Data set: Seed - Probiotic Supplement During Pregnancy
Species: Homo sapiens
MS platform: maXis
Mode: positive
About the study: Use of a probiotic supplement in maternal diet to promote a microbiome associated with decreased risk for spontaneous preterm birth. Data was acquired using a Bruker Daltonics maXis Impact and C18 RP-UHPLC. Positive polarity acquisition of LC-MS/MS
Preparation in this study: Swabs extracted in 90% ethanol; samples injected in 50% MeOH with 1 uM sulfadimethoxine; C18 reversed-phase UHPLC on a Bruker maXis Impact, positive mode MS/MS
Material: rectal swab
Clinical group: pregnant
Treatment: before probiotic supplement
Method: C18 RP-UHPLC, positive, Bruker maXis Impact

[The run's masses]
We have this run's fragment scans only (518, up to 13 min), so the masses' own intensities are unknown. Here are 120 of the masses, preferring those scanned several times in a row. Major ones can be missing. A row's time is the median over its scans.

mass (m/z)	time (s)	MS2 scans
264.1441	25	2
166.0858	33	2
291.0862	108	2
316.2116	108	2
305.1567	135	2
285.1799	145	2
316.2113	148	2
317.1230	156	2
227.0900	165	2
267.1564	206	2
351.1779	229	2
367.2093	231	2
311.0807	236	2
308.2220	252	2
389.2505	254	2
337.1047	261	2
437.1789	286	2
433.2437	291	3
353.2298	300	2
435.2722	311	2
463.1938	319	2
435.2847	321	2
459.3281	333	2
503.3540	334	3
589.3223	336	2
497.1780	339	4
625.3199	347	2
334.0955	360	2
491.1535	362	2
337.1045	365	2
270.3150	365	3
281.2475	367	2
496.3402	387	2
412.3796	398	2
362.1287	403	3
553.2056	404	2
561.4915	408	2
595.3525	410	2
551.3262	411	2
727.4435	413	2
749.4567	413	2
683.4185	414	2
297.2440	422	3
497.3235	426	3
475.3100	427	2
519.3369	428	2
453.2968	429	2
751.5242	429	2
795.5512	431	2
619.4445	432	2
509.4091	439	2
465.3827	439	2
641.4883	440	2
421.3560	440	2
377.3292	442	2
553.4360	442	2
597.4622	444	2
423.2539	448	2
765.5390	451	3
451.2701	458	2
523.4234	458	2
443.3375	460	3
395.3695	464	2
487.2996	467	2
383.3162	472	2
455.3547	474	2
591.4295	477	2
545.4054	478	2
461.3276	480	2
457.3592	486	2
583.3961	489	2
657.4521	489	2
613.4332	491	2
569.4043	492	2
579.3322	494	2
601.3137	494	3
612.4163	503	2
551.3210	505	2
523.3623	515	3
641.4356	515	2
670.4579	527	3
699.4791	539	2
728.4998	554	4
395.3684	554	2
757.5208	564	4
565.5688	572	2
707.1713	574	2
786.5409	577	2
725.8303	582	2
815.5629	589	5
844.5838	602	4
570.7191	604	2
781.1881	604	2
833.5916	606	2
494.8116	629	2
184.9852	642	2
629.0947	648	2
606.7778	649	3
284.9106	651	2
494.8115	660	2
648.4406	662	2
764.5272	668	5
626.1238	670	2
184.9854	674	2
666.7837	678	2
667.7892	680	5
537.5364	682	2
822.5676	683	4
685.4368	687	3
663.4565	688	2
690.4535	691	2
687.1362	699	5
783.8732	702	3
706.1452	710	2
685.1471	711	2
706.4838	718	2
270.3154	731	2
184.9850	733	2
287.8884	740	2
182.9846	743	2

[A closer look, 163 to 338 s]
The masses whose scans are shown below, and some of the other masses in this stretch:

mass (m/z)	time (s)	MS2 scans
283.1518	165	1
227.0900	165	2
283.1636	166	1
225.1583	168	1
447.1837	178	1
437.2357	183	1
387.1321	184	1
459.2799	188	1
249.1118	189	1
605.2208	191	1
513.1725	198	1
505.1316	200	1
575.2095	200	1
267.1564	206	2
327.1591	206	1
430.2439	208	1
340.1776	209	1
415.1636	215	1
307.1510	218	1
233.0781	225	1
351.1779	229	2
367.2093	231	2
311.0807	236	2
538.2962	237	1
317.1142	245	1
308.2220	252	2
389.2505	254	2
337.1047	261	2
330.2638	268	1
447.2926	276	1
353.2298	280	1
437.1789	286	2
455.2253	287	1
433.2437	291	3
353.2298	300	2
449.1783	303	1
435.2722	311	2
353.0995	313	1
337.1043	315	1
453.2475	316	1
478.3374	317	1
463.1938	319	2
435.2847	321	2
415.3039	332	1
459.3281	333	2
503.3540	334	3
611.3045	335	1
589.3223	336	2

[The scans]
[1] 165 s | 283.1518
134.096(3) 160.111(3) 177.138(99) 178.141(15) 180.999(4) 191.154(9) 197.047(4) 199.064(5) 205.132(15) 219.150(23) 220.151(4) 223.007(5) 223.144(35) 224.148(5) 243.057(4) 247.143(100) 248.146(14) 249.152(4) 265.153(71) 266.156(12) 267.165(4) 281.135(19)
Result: Ion formula probably C13H24NaO5+. A better scan would help confirm this. Some main peaks are unassigned, so the spectrum may be mixed.

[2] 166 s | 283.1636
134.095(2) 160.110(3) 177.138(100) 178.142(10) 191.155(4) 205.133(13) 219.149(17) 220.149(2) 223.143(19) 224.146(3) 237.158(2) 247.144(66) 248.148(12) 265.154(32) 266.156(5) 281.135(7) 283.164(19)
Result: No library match. Candidate ion formulas, none certain: C14H23N2O4+, score 0.68. If right, neutral C14H22N2O4, [M+H]+. Assuming C14H23N2O4+: fragment formulas: 265.154 C14H21N2O3+, 247.144 C14H19N2O2+, 223.143 C12H19N2O2+, 219.149 C13H19N2O+, 205.133 C12H17N2O+, 191.155 C12H19N2+, 177.138 C11H17N2+. Losses from the precursor: H2O to 265.154, C2H4O2 to 223.143, CH2O2 + H2O to 219.149.

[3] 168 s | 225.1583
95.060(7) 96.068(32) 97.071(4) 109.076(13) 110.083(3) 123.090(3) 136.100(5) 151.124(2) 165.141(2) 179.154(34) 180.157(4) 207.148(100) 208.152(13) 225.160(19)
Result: Tentatively 8-(1-methylimidazol-2-yl)octanoic acid, Cn1ccnc1CCCCCCCC(=O)O (C12H20N2O2, [M+H]+). Likely class: Fatty Acyls.
Structure candidates for C12H20N2O2 [M+H]+, most likely first:
8-(1-methylimidazol-2-yl)octanoic acid, Cn1ccnc1CCCCCCCC(=O)O, p=50%
other, p=50%
Assigned peaks:
95.060 C5H7N2+ (C7H14O2 lost)
109.076 C6H9N2+ (C6H12O2 lost)
179.154 C11H19N2+ (CH2O2 lost)
207.148 C12H19N2O+ (H2O lost)
225.160 precursor

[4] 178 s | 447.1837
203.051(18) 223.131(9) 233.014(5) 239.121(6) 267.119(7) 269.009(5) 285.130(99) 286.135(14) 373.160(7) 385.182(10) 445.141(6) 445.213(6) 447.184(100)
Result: Likely formula C18H32O11 ([M+Na]+, ion C18H32NaO11+).
Assigned peaks:
267.119 C12H20NaO5+ (C6H12O6 lost)
285.130 C12H22NaO6+ (C6H10O5 lost)
385.182 C17H30NaO8+ (CH2O3 lost)
447.184 precursor

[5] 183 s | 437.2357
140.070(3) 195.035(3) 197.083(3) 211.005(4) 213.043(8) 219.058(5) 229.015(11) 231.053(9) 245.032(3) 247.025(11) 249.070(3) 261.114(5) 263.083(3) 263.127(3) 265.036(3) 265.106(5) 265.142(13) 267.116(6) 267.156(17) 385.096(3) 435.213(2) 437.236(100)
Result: Ion formula probably C18H38NaO10+. Another ion of the same compound would help confirm this.

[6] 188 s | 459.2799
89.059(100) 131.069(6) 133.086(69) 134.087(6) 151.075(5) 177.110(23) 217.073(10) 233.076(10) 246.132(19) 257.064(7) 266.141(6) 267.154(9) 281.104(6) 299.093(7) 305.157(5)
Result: [M+H]+ of C20H42O11, probably decaethylene glycol, OCCOCCOCCOCCOCCOCCOCCOCCOCCOCCO. Likely class: Organooxygen compounds. A better scan would help confirm this.
Structure candidates for C20H42O11 [M+H]+, most likely first:
decaethylene glycol, OCCOCCOCCOCCOCCOCCOCCOCCOCCOCCO, p=79%
other, p=21%
Assigned peaks:
89.059 C4H9O2+ (piece *CCOCCO)
131.069 C6H11O3+
133.086 C6H13O3+ (piece *CCOCCOCCO)
151.075 C9H11O2+
177.110 C8H17O4+ (piece *CCOCCOCCOCCO)

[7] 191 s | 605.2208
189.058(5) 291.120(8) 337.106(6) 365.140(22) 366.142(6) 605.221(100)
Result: [M+Na]+ of C28H38O13; a weak lead is Lyoniresinol 9'-glucoside, COc1cc(C2c3c(cc(OC)c(O)c3OC)CC(CO)C2COC2OC(CO)C(O)C(O)C2O)cc(OC)c1O or something close to it. A better scan would help confirm this.

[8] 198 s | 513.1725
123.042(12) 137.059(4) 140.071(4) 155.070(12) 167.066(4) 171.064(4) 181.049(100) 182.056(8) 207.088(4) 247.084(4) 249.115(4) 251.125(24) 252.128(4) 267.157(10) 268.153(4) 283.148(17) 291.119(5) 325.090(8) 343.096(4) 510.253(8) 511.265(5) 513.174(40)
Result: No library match. Candidate ion formulas, none certain: C22H29N2O12+, score 0.09.

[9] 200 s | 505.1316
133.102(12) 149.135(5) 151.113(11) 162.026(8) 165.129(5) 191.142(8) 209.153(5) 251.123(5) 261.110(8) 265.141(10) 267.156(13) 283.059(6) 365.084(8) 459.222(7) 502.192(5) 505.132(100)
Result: Composition C22H26NaO12+; not identified further. Likely class: Tannins. A better scan would help confirm this.
Assigned peaks:
133.102 C10H13+
151.113 C10H15O+
209.153 C13H21O2+
251.123 C12H20NaO4+
505.132 precursor

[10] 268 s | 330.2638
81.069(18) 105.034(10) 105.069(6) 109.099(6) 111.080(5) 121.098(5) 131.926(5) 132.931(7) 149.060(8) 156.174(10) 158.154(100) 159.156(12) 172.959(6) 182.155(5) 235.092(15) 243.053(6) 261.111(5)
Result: Composition C18H36NO4+; not identified further.
Assigned peaks:
81.069 C6H9+
105.034 C7H5O+
105.069 C8H9+
109.099 C8H13+
111.080 C7H11O+
149.060 C9H9O2+
156.174 C10H22N+ (C8H14O4 lost)
158.154 C9H20NO+ (C9H16O3 lost)
182.155 C11H20NO+ (C7H16O3 lost)

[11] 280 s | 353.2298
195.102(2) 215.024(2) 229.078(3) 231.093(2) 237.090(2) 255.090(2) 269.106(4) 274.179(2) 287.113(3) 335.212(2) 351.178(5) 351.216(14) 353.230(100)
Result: Ion formula probably C18H34NaO5+.

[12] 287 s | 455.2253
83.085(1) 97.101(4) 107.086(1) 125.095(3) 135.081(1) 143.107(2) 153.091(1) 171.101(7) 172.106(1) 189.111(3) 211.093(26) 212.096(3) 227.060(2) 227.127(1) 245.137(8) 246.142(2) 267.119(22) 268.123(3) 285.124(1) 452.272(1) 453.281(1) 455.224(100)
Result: Ion formula probably C21H36NaO9+.
Assigned peaks:
83.085 C6H11+
97.101 C7H13+
143.107 C8H15O2+
171.101 C9H15O3+
189.111 C9H17O4+
211.093 C9H16NaO4+
455.224 precursor

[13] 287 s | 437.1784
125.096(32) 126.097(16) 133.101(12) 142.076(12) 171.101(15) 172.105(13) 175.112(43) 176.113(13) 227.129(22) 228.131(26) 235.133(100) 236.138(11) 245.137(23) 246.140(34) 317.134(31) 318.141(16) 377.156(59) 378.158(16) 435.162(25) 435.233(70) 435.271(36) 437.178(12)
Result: Likely formula C20H30O9 ([M+Na]+, ion C20H30NaO9+). Likely class: Carboxylic acids and derivatives. A better scan would help confirm this.
Structure candidates for C20H30O9 [M+Na]+, most likely first:
C=C(CCOC(C)=O)CC1CC(OC(C)=O)C(OC(C)=O)C(CCOC(C)=O)O1, p=9%
CC(=O)OC(C)CC(CC(CC1CC2CC(CC(=O)O2)O1)OC(C)=O)OC(C)=O (in silico), p=7%
CC(=O)OC(C)CC(CC(CC1CC(OC(C)=O)C=CO1)OC(C)=O)OC(C)=O (in silico), p=4%
C=CC(CC(COC(C)=O)OC(C)=O)OC(C=C)CC(COC(C)=O)OC(C)=O, p=3%
other, p=77%
Assigned peaks:
125.096 C8H13O+
133.101 C10H13+
171.101 C9H15O3+
175.112 C12H15O+
227.129 C12H19O4+
235.133 C14H19O3+
377.156 C18H26NaO7+ (C2H4O2 lost)
437.178 precursor

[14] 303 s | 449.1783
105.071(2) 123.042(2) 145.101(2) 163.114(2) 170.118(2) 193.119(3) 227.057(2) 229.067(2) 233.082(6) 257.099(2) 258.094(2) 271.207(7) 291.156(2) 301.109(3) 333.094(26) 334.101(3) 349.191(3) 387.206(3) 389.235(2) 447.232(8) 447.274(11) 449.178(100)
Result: Ion formula probably C21H30NaO9+. A better scan would help confirm this.
Assigned peaks:
105.071 C8H9+
145.101 C11H13+
193.119 C10H18NaO2+
233.082 C13H13O4+
333.094 C15H18NaO7+ (C6H12O2 lost)
449.178 precursor

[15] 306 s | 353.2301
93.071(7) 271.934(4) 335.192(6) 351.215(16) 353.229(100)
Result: Ion formula probably C18H34NaO5+. A better scan would help confirm this.

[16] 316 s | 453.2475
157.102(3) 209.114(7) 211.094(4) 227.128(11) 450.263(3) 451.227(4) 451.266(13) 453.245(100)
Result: Ion formula probably C23H34N4NaO4+. Another ion of the same compound would help confirm this.
Assigned peaks:
157.102 C12H13+
209.114 C10H18NaO3+
453.245 precursor

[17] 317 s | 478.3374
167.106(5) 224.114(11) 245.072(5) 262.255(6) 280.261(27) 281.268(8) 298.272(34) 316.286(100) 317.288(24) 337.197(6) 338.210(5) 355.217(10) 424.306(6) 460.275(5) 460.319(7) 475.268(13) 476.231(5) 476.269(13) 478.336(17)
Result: Likely formula C24H47NO8 ([M+H]+, ion C24H48NO8+).
Assigned peaks:
167.106 C10H15O2+
224.114 C8H18NO6+
280.261 C18H34NO+ (C6H14O7 lost)
298.272 C18H36NO2+ (C6H12O6 lost)
316.286 C18H38NO3+ (C6H10O5 lost)
424.306 C24H42NO5+ (3 H2O lost)
478.336 precursor

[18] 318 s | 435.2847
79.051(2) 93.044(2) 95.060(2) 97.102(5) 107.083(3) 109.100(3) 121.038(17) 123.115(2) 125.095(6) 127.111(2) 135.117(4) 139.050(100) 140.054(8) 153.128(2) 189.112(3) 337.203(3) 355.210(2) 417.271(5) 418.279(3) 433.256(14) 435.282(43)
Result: Likely formula C24H38N2O5 ([M+H]+, ion C24H39N2O5+).
Assigned peaks:
97.102 C7H13+
121.038 C6H5N2O+
125.095 C8H13O+
139.050 C6H7N2O2+
417.271 C24H37N2O4+ (H2O lost)
435.282 precursor

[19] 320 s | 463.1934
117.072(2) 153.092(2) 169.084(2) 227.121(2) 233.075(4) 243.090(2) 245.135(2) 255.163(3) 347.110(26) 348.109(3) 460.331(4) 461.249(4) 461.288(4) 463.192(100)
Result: Ion formula probably C22H32NaO9+. A better scan would help confirm this.
Assigned peaks:
153.092 C9H13O2+
233.075 C11H14NaO4+
347.110 C16H20NaO7+ (C6H12O2 lost)
463.192 precursor

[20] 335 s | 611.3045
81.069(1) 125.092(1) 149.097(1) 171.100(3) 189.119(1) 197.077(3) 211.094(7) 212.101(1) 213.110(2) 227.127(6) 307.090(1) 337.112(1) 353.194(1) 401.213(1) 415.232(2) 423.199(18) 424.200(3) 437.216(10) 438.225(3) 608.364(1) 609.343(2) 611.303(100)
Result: Ion formula probably C29H48NaO12+.
Assigned peaks:
125.092 C6H14NaO+
149.097 C10H13O+
197.077 C8H14NaO4+
611.303 precursor

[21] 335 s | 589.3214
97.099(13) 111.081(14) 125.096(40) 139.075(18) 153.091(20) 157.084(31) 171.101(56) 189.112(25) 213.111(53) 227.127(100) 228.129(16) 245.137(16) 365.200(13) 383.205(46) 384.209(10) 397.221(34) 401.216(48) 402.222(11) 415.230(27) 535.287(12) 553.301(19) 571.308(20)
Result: Ion formula probably C29H49O12+.
Assigned peaks:
97.099 C7H13+
111.081 C7H11O+
125.096 C8H13O+
139.075 C8H11O2+
153.091 C9H13O2+
157.084 C8H13O3+
171.101 C9H15O3+
189.112 C9H17O4+
213.111 C11H17O4+
227.127 C12H19O4+
245.137 C12H21O5+
383.205 C20H31O7+
397.221 C21H33O7+ (C8H16O5 lost)
401.216 C20H33O8+ (C9H16O4 lost)
415.230 C21H35O8+ (C8H14O4 lost)
535.287 C29H43O9+ (3 H2O lost)
553.301 C29H45O10+ (2 H2O lost)
571.308 C29H47O11+ (H2O lost)

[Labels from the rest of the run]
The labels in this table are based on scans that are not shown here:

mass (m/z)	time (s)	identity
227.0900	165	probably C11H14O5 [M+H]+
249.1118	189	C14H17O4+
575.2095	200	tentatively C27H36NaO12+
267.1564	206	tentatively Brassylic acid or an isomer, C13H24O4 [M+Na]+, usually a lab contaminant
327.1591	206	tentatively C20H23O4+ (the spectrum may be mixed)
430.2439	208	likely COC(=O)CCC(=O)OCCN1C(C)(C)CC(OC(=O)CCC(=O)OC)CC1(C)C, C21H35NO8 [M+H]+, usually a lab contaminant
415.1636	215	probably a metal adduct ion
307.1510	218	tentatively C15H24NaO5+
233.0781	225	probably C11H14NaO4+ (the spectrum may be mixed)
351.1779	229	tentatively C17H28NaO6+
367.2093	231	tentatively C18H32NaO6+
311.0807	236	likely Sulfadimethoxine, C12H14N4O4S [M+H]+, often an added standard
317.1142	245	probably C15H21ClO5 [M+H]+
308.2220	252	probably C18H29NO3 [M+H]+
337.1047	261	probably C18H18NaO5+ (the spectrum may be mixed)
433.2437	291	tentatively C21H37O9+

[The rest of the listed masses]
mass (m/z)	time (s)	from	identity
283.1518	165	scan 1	tentatively C13H24NaO5+ (the spectrum may be mixed)
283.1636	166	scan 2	unassigned
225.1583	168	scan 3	tentatively 8-(1-methylimidazol-2-yl)octanoic acid, C12H20N2O2 [M+H]+
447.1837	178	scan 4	probably C18H32O11 [M+Na]+
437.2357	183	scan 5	tentatively C18H38NaO10+
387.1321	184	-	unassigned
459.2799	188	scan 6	likely decaethylene glycol, C20H42O11 [M+H]+, usually a lab contaminant
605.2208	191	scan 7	tentatively Lyoniresinol 9'-glucoside or an isomer, C28H38O13 [M+Na]+
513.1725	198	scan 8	unassigned
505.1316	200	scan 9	probably C22H26NaO12+
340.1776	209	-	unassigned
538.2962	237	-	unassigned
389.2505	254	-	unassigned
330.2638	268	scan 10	C18H36NO4+
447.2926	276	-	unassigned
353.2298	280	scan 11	tentatively C18H34NaO5+
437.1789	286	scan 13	probably C20H30O9 [M+Na]+
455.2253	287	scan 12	tentatively C21H36NaO9+
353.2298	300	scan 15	tentatively C18H34NaO5+
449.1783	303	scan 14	tentatively C21H30NaO9+
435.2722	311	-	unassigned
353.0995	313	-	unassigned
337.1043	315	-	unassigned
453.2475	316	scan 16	tentatively C23H34N4NaO4+
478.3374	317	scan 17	probably C24H47NO8 [M+H]+
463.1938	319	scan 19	tentatively C22H32NaO9+
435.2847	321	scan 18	probably C24H38N2O5 [M+H]+
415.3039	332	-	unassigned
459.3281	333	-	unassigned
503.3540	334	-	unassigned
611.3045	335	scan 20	tentatively C29H48NaO12+
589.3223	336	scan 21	tentatively C29H49O12+